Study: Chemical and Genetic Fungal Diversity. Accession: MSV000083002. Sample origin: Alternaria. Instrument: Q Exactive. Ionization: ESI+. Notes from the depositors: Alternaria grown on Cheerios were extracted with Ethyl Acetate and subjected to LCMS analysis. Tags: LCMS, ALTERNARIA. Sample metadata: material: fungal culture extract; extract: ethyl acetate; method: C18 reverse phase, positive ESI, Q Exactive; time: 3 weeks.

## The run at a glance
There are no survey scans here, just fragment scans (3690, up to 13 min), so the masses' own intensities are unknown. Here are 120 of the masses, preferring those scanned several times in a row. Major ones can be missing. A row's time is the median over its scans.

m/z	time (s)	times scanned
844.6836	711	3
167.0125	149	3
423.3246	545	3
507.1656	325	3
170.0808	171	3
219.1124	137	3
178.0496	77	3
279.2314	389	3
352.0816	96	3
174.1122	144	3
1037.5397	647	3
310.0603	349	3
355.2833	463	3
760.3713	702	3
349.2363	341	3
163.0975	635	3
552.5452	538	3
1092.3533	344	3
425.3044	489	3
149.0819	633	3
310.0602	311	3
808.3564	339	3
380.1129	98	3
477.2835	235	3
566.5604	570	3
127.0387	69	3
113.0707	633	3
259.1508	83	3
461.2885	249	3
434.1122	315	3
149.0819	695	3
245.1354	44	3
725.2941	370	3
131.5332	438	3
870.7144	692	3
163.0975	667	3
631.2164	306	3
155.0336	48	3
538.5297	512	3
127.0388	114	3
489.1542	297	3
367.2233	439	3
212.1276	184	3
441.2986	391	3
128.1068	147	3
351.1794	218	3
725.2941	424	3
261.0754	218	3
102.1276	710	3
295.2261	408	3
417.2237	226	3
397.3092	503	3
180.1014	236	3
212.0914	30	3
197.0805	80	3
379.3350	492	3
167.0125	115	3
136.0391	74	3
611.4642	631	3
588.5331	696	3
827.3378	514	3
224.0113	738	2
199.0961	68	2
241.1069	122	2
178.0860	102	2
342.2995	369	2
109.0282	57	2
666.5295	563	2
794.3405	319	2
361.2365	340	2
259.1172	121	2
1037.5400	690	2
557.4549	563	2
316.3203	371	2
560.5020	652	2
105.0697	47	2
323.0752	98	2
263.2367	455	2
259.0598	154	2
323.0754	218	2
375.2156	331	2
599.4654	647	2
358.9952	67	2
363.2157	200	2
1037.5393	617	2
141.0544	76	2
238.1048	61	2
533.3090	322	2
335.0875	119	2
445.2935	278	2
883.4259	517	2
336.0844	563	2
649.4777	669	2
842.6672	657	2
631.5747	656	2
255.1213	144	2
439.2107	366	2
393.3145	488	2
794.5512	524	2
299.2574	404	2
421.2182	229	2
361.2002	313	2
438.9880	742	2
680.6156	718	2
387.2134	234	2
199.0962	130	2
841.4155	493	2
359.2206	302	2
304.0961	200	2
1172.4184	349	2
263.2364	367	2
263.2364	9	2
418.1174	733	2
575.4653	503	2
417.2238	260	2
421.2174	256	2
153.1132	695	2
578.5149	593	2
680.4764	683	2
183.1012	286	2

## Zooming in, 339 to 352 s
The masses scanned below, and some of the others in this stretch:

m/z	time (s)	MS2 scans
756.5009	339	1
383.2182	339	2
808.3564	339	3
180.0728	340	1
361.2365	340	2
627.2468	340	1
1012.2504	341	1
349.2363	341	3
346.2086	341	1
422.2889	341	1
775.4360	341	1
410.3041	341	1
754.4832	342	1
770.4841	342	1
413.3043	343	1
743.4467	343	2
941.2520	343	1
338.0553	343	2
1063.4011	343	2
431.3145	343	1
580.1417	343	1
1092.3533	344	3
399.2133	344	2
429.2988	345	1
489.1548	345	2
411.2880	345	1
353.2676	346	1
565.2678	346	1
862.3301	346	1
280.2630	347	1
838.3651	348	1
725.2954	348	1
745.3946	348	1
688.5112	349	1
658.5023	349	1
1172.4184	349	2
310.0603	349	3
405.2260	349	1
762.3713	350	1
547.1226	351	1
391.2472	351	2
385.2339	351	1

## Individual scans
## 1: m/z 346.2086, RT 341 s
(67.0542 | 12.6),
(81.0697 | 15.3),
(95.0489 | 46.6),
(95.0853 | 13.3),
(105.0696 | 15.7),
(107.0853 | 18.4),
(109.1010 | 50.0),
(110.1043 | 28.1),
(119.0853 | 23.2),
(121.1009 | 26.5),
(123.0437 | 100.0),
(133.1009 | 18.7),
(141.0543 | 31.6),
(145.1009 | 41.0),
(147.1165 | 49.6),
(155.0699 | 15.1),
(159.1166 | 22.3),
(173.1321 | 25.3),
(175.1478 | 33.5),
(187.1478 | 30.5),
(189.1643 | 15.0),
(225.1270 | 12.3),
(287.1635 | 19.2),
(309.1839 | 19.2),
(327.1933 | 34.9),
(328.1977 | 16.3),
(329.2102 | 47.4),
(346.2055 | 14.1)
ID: Tentative composition C21H29O4+. The selected precursor is its M+1 isotope peak. (p = 0.81)

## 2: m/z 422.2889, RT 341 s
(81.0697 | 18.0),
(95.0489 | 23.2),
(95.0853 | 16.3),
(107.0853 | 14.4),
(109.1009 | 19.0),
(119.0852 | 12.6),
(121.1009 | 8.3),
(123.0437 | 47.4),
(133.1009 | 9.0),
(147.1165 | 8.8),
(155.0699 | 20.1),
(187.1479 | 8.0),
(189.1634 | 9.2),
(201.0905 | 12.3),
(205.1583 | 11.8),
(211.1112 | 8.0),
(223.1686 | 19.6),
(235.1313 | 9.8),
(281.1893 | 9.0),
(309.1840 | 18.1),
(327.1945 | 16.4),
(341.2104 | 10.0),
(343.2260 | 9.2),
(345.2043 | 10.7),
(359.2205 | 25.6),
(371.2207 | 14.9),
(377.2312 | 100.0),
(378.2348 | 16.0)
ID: Likely formula C24H36O5 ([M+NH4]+, ion C24H40NO5+). (p = 0.88).
Peak assignments: 377.2312 C22H33O5+ (loss of C2H7N); 359.2205 C22H31O4+; 345.2043 C21H29O4+; 343.2260 C22H31O3+; 341.2104 C22H29O3+; 327.1945 C21H27O3+; 309.1840 C21H25O2+; 223.1686 C14H23O2+ (loss of C10H17NO3); 211.1112 C15H15O+; 205.1583 C14H21O+; 201.0905 C13H13O2+; 189.1634 C14H21+; 187.1479 C14H19+; 155.0699 C8H11O3+; 147.1165 C11H15+; 133.1009 C10H13+; 123.0437 C7H7O2+; 119.0852 C9H11+; 109.1009 C8H13+; 107.0853 C8H11+; 95.0853 C7H11+; 95.0489 C6H7O+; 81.0697 C6H9+

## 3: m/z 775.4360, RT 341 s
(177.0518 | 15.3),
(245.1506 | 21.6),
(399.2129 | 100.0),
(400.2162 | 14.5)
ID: Likely formula C22H32O5 ([2M+Na]+, ion C44H64NaO10+). (p = 0.79). Class: Prenol lipids. Another ion of the same compound would help confirm this.
Peak assignments: 399.2129 C22H32NaO5+; 245.1506 C14H22NaO2+; 177.0518 C8H10NaO3+

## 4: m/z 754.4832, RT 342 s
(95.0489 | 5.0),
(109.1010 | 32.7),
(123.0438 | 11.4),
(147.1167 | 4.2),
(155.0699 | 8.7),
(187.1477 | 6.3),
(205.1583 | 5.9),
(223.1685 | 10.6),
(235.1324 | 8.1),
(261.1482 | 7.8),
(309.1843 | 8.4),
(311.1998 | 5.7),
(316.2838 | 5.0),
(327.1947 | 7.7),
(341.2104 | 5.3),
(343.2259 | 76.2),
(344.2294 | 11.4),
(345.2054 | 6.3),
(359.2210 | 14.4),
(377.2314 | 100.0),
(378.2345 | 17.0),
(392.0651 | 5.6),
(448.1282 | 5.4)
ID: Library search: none. Candidate ion formulas, none certain: C39H68N3O11+ 0.44. Fragments with one fitting formula: 155.0699 C8H11O3+, 123.0438 C7H7O2+, 109.1010 C8H13+.

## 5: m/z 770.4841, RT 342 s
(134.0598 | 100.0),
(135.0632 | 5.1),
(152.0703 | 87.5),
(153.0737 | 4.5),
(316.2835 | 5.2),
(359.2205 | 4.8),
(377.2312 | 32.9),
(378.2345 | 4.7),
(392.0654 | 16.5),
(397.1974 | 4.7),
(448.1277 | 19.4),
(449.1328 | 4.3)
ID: Tentative composition C44H68NO10+. Another ion of the same compound would help confirm this. (p = 0.61).
Peak assignments: 377.2312 C22H33O5+; 359.2205 C22H31O4+; 316.2835 C18H38NO3+; 152.0703 C8H10NO2+; 134.0598 C8H8NO+

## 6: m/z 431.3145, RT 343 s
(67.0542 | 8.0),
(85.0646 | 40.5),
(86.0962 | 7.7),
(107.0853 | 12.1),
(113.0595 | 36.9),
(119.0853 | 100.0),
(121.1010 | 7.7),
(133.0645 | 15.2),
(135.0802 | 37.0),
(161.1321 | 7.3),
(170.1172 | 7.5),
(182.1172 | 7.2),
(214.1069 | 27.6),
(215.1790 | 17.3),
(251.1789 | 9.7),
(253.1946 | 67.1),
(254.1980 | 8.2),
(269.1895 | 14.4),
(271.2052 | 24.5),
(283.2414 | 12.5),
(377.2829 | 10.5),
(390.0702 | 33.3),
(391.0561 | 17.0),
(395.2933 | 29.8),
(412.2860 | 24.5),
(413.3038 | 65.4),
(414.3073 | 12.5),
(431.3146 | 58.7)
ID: Tentative composition C27H43O4+. (p = 0.81). Class: Steroids and steroid derivatives.
Peak assignments: 431.3146 C27H43O4+ (precursor); 413.3038 C27H41O3+ (loss of H2O); 395.2933 C27H39O2+ (loss of 2 H2O); 377.2829 C27H37O+ (loss of 3 H2O); 283.2414 C21H31+ (loss of C6H12O4); 271.2052 C19H27O+ (loss of C8H16O3); 269.1895 C19H25O+ (loss of C8H18O3); 253.1946 C19H25+ (loss of C8H18O4); 215.1790 C16H23+; 161.1321 C12H17+; 135.0802 C9H11O+; 133.0645 C9H9O+; 119.0853 C9H11+; 113.0595 C6H9O2+; 107.0853 C8H11+; 85.0646 C5H9O+; 67.0542 C5H7+

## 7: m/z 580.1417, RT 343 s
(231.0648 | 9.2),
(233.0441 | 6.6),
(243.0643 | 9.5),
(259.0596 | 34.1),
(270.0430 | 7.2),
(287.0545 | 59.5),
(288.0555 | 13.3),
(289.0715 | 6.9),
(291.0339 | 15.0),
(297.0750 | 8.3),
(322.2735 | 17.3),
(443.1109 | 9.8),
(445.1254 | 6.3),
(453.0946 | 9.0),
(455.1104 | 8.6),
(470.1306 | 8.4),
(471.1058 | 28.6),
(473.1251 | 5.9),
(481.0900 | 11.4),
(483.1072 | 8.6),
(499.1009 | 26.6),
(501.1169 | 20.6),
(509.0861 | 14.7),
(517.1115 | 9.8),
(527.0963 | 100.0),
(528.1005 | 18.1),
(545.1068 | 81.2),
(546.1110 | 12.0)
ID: Likely formula C29H22O12 ([M+NH4]+, ion C29H26NO12+). (p = 0.97).
Peak assignments: 545.1068 C29H21O11+ (loss of H2O + NH3); 527.0963 C29H19O10+ (loss of 2 H2O + NH3); 517.1115 C28H21O10+ (loss of CH5NO2); 509.0861 C29H17O9+; 501.1169 C28H21O9+ (loss of CH5NO3); 499.1009 C28H19O9+; 483.1072 C28H19O8+; 481.0900 C28H17O8+; 471.1058 C27H19O8+ (loss of C2H7NO4); 455.1104 C27H19O7+ (loss of C2H7NO5); 453.0946 C27H17O7+; 443.1109 C26H19O7+ (loss of C3H7NO5); 297.0750 C17H13O5+; 291.0339 C10H11O10+; 287.0545 C15H11O6+; 259.0596 C14H11O5+; 243.0643 C14H11O4+; 233.0441 C12H9O5+; 231.0648 C13H11O4+

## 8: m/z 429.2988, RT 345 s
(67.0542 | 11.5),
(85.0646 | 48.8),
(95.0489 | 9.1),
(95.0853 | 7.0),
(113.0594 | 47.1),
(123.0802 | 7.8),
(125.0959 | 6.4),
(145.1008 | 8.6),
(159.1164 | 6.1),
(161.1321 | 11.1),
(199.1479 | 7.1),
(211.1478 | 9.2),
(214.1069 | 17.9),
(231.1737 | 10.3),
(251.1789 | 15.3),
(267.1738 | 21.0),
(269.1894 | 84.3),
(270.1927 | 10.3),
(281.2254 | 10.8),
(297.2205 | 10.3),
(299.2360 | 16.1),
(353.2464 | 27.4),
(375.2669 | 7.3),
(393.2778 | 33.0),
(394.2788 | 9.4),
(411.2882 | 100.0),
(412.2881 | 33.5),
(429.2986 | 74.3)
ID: Composition C27H41O4+; not identified further. (p = 1.00). Class: Steroids and steroid derivatives.
Peak assignments: 429.2986 C27H41O4+ (precursor); 411.2882 C27H39O3+ (loss of H2O); 393.2778 C27H37O2+ (loss of 2 H2O); 375.2669 C27H35O+ (loss of 3 H2O); 353.2464 C24H33O2+ (loss of C3H8O2); 299.2360 C21H31O+ (loss of C6H10O3); 297.2205 C21H29O+ (loss of C6H12O3); 281.2254 C21H29+ (loss of C6H12O4); 269.1894 C19H25O+ (loss of C8H16O3); 267.1738 C19H23O+ (loss of C8H18O3); 251.1789 C19H23+ (loss of C8H18O4); 231.1737 C16H23O+ (loss of C11H18O3); 211.1478 C16H19+; 199.1479 C15H19+; 161.1321 C12H17+; 159.1164 C12H15+; 145.1008 C11H13+; 125.0959 C8H13O+; 123.0802 C8H11O+; 113.0594 C6H9O2+; 95.0853 C7H11+; 95.0489 C6H7O+; 85.0646 C5H9O+; 67.0542 C5H7+

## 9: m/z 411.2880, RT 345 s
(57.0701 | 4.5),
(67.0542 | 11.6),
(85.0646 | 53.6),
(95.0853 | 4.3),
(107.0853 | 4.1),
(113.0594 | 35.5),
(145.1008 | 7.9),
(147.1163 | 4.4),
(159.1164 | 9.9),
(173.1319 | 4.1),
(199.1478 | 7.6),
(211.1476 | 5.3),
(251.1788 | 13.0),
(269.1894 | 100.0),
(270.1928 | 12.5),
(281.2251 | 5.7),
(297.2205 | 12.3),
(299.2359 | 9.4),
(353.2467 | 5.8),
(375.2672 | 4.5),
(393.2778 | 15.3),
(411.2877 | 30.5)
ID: Composition C27H39O3+; not identified further. (p = 1.00). Class: Steroids and steroid derivatives.
Peak assignments: 411.2877 C27H39O3+ (precursor); 393.2778 C27H37O2+ (loss of H2O); 375.2672 C27H35O+ (loss of 2 H2O); 353.2467 C24H33O2+ (loss of C3H6O); 299.2359 C21H31O+ (loss of C6H8O2); 297.2205 C21H29O+ (loss of C6H10O2); 281.2251 C21H29+ (loss of C6H10O3); 269.1894 C19H25O+ (loss of C8H14O2); 251.1788 C19H23+ (loss of C8H16O3); 211.1476 C16H19+; 199.1478 C15H19+; 173.1319 C13H17+; 159.1164 C12H15+; 147.1163 C11H15+; 145.1008 C11H13+; 113.0594 C6H9O2+; 107.0853 C8H11+; 95.0853 C7H11+; 85.0646 C5H9O+; 67.0542 C5H7+; 57.0701 C4H9+

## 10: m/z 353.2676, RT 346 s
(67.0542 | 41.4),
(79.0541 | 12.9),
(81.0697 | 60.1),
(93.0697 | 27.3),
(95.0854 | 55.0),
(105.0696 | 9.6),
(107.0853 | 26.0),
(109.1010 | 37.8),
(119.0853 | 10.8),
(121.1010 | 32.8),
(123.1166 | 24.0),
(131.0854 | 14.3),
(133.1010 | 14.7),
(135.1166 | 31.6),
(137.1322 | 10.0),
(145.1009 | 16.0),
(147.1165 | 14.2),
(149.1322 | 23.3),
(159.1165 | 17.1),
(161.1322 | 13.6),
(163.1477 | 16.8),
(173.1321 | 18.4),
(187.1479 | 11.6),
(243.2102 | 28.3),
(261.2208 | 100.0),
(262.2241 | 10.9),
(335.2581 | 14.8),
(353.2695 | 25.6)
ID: Composition C21H37O4+; not identified further. (p = 1.00). Class: Fatty Acyls.
Peak assignments: 353.2695 C21H37O4+ (precursor); 335.2581 C21H35O3+ (loss of H2O); 261.2208 C18H29O+ (loss of C3H8O3); 243.2102 C18H27+; 187.1479 C14H19+; 173.1321 C13H17+; 163.1477 C12H19+ (loss of C9H18O4); 161.1322 C12H17+ (loss of C9H20O4); 159.1165 C12H15+; 149.1322 C11H17+; 147.1165 C11H15+; 145.1009 C11H13+; 137.1322 C10H17+; 135.1166 C10H15+; 133.1010 C10H13+; 131.0854 C10H11+; 123.1166 C9H15+; 119.0853 C9H11+; 109.1010 C8H13+; 107.0853 C8H11+; 105.0696 C8H9+; 95.0854 C7H11+; 93.0697 C7H9+; 81.0697 C6H9+; 79.0541 C6H7+; 67.0542 C5H7+

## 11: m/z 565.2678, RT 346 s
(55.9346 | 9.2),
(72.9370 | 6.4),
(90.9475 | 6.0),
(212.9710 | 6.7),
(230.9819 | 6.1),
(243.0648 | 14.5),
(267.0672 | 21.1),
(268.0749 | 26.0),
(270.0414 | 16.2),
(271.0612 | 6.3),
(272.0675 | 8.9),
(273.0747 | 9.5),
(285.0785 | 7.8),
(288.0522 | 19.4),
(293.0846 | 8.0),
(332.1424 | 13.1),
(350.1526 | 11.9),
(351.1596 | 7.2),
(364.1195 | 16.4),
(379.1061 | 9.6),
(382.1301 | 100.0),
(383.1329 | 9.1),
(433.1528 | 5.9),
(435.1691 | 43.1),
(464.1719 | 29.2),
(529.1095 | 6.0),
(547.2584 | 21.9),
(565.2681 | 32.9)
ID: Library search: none. Candidate ion formulas, none certain: C27H41N4O7S+ 0.11. Losses from the precursor: H2O to 547.2584.

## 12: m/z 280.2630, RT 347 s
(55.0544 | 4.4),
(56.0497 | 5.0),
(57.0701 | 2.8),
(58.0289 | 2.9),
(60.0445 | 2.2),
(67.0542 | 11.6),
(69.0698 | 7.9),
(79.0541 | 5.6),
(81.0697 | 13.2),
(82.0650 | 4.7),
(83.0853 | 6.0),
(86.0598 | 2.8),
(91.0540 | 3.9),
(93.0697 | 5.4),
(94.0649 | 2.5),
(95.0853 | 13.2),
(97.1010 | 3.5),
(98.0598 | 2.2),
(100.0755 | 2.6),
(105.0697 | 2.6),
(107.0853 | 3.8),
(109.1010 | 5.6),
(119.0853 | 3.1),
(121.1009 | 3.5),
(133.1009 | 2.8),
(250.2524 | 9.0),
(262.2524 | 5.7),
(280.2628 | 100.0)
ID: Composition C18H34NO+; not identified further. (p = 0.99).
Peak assignments: 280.2628 C18H34NO+ (precursor); 262.2524 C18H32N+ (loss of H2O); 250.2524 C17H32N+ (loss of CH2O); 133.1009 C10H13+; 119.0853 C9H11+; 109.1010 C8H13+ (loss of C10H21NO); 107.0853 C8H11+ (loss of C10H23NO); 105.0697 C8H9+; 100.0755 C5H10NO+ (loss of C13H24); 98.0598 C5H8NO+ (loss of C13H26); 97.1010 C7H13+ (loss of C11H21NO); 95.0853 C7H11+ (loss of C11H23NO); 94.0649 C6H8N+ (loss of C12H26O); 93.0697 C7H9+ (loss of C11H25NO); 91.0540 C7H7+; 86.0598 C4H8NO+ (loss of C14H26); 83.0853 C6H11+ (loss of C12H23NO); 82.0650 C5H8N+ (loss of C13H26O); 81.0697 C6H9+ (loss of C12H25NO); 79.0541 C6H7+; 69.0698 C5H9+; 67.0542 C5H7+; 60.0445 C2H6NO+; 58.0289 C2H4NO+; 57.0701 C4H9+; 56.0497 C3H6N+; 55.0544 C4H7+

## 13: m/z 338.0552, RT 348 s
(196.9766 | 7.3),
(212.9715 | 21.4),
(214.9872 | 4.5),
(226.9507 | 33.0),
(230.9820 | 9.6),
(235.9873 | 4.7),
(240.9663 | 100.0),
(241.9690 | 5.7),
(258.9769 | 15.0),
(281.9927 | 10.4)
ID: Likely inorganic or metal-containing ion. (p = 0.80)

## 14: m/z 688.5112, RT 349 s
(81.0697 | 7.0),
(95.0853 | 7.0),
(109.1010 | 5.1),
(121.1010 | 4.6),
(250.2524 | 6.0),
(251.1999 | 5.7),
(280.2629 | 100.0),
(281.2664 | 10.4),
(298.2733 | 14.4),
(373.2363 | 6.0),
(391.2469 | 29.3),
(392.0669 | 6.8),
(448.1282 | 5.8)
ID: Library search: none. Candidate ion formulas, none certain: C41H70NO7+ 0.17. Fragments with one fitting formula: 109.1010 C8H13+, 95.0853 C7H11+, 81.0697 C6H9+.

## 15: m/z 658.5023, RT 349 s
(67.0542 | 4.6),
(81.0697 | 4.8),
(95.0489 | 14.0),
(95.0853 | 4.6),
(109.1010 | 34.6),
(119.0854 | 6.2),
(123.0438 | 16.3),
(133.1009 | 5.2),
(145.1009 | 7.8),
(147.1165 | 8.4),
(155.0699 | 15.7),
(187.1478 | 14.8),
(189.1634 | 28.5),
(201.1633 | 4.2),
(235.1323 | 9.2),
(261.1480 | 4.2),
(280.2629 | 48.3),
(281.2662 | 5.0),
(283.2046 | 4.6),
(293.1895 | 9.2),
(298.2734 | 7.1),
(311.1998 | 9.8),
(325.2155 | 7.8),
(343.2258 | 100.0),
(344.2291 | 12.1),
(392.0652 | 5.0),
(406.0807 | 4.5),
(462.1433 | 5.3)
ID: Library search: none. Candidate ion formulas, none certain: C40H68NO6+ 0.83. Assuming C40H68NO6+: assigned product ions: 343.2258 C22H31O3+, 325.2155 C22H29O2+, 311.1998 C21H27O2+, 298.2734 C18H36NO2+, 293.1895 C21H25O+, 283.2046 C20H27O+, 280.2629 C18H34NO+, 261.1480 C16H21O3+, 235.1323 C14H19O3+, 201.1633 C15H21+, 189.1634 C14H21+, 187.1478 C14H19+, 155.0699 C8H11O3+, 147.1165 C11H15+, 145.1009 C11H13+, 133.1009 C10H13+, 123.0438 C7H7O2+, 119.0854 C9H11+, 109.1010 C8H13+, 95.0853 C7H11+, 95.0489 C6H7O+, 81.0697 C6H9+, 67.0542 C5H7+.

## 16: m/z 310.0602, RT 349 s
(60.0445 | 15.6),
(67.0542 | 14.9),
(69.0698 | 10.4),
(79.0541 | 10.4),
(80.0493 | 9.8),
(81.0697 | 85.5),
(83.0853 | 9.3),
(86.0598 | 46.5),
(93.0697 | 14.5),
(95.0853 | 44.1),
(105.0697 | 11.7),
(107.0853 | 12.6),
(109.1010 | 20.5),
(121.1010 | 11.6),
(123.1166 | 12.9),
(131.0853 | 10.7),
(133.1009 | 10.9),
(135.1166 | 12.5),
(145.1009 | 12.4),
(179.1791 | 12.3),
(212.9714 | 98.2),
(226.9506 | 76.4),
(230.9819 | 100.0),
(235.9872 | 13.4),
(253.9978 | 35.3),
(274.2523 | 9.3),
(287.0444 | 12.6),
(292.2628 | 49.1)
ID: Likely inorganic or metal-containing ion. A better scan would help confirm this. (p = 0.78)

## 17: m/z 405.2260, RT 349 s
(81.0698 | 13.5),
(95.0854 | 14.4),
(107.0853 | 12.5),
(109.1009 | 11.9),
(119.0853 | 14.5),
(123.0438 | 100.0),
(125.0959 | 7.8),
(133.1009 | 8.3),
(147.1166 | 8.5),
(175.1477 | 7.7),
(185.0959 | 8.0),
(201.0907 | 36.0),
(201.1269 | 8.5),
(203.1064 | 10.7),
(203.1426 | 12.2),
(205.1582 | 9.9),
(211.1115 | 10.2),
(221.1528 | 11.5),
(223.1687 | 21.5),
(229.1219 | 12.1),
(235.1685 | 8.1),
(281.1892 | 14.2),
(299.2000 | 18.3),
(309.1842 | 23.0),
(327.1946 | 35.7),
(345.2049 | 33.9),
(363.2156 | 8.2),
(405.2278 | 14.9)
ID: Composition C23H33O6+; not identified further. (p = 1.00). Class: Prenol lipids.
Peak assignments: 405.2278 C23H33O6+ (precursor); 363.2156 C21H31O5+ (loss of C2H2O); 345.2049 C21H29O4+ (loss of C2H4O2); 327.1946 C21H27O3+ (loss of C2H6O3); 309.1842 C21H25O2+; 299.2000 C20H27O2+ (loss of C3H6O4); 281.1892 C20H25O+ (loss of C3H8O5); 235.1685 C15H23O2+ (loss of C8H10O4); 229.1219 C15H17O2+ (loss of C8H16O4); 223.1687 C14H23O2+ (loss of C9H10O4); 221.1528 C14H21O2+ (loss of C9H12O4); 211.1115 C15H15O+ (loss of C8H18O5); 205.1582 C14H21O+; 203.1426 C14H19O+; 203.1064 C13H15O2+; 201.1269 C14H17O+; 201.0907 C13H13O2+; 185.0959 C13H13O+; 175.1477 C13H19+; 147.1166 C11H15+; 133.1009 C10H13+; 125.0959 C8H13O+; 123.0438 C7H7O2+; 119.0853 C9H11+; 109.1009 C8H13+; 107.0853 C8H11+; 95.0854 C7H11+; 81.0698 C6H9+

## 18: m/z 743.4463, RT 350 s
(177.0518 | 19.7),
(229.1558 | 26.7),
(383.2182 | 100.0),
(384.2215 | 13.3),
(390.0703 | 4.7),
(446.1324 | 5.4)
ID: Tentative composition C44H64NaO8+. (p = 0.81).
Peak assignments: 383.2182 C22H32NaO4+; 229.1558 C14H22NaO+; 177.0518 C8H10NaO3+

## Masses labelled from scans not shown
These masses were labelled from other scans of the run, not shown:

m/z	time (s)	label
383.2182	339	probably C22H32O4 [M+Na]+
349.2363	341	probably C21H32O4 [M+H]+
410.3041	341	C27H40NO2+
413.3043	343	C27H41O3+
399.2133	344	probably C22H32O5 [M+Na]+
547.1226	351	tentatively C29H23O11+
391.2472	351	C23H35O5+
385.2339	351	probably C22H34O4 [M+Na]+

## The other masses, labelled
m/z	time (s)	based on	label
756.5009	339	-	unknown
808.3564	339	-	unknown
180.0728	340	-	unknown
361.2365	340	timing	probably [M+H]+ of the molecule that gives 383.2182 (C22H32O4)
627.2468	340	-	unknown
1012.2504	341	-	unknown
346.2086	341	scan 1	perhaps an isotope peak of C21H29O4+
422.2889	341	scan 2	probably C24H36O5 [M+NH4]+
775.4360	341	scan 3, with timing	probably [2M+Na]+ of the molecule that gives 399.2133 (C22H32O5)
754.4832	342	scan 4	unknown
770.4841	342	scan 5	tentatively C44H68NO10+
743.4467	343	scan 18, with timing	probably [2M+Na]+ of the molecule that gives 383.2182 (C22H32O4)
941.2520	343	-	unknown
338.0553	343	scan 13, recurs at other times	probably an inorganic or metal-containing ion (perhaps background, or a peak's tail)
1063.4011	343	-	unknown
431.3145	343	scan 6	tentatively C27H43O4+
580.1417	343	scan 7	probably C29H22O12 [M+NH4]+
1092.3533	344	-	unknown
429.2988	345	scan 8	C27H41O4+
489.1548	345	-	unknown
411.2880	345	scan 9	C27H39O3+
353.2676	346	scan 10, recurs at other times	C21H37O4+ (perhaps background, or a peak's tail)
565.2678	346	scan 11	unknown
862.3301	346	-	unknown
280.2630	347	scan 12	C18H34NO+
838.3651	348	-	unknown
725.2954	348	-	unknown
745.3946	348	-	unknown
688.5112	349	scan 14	unknown
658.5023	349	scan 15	unknown
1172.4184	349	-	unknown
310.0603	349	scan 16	probably an inorganic or metal-containing ion
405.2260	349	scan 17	C23H33O6+
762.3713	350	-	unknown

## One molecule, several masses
- At 339 s, 3 masses probably come from one molecule, C22H32O4: 383.2182 [M+Na]+, 361.2365 [M+H]+ and 743.4467 [2M+Na]+.
- At 344 s, 2 masses probably come from one molecule, C22H32O5: 399.2133 [M+Na]+ and 775.4360 [2M+Na]+.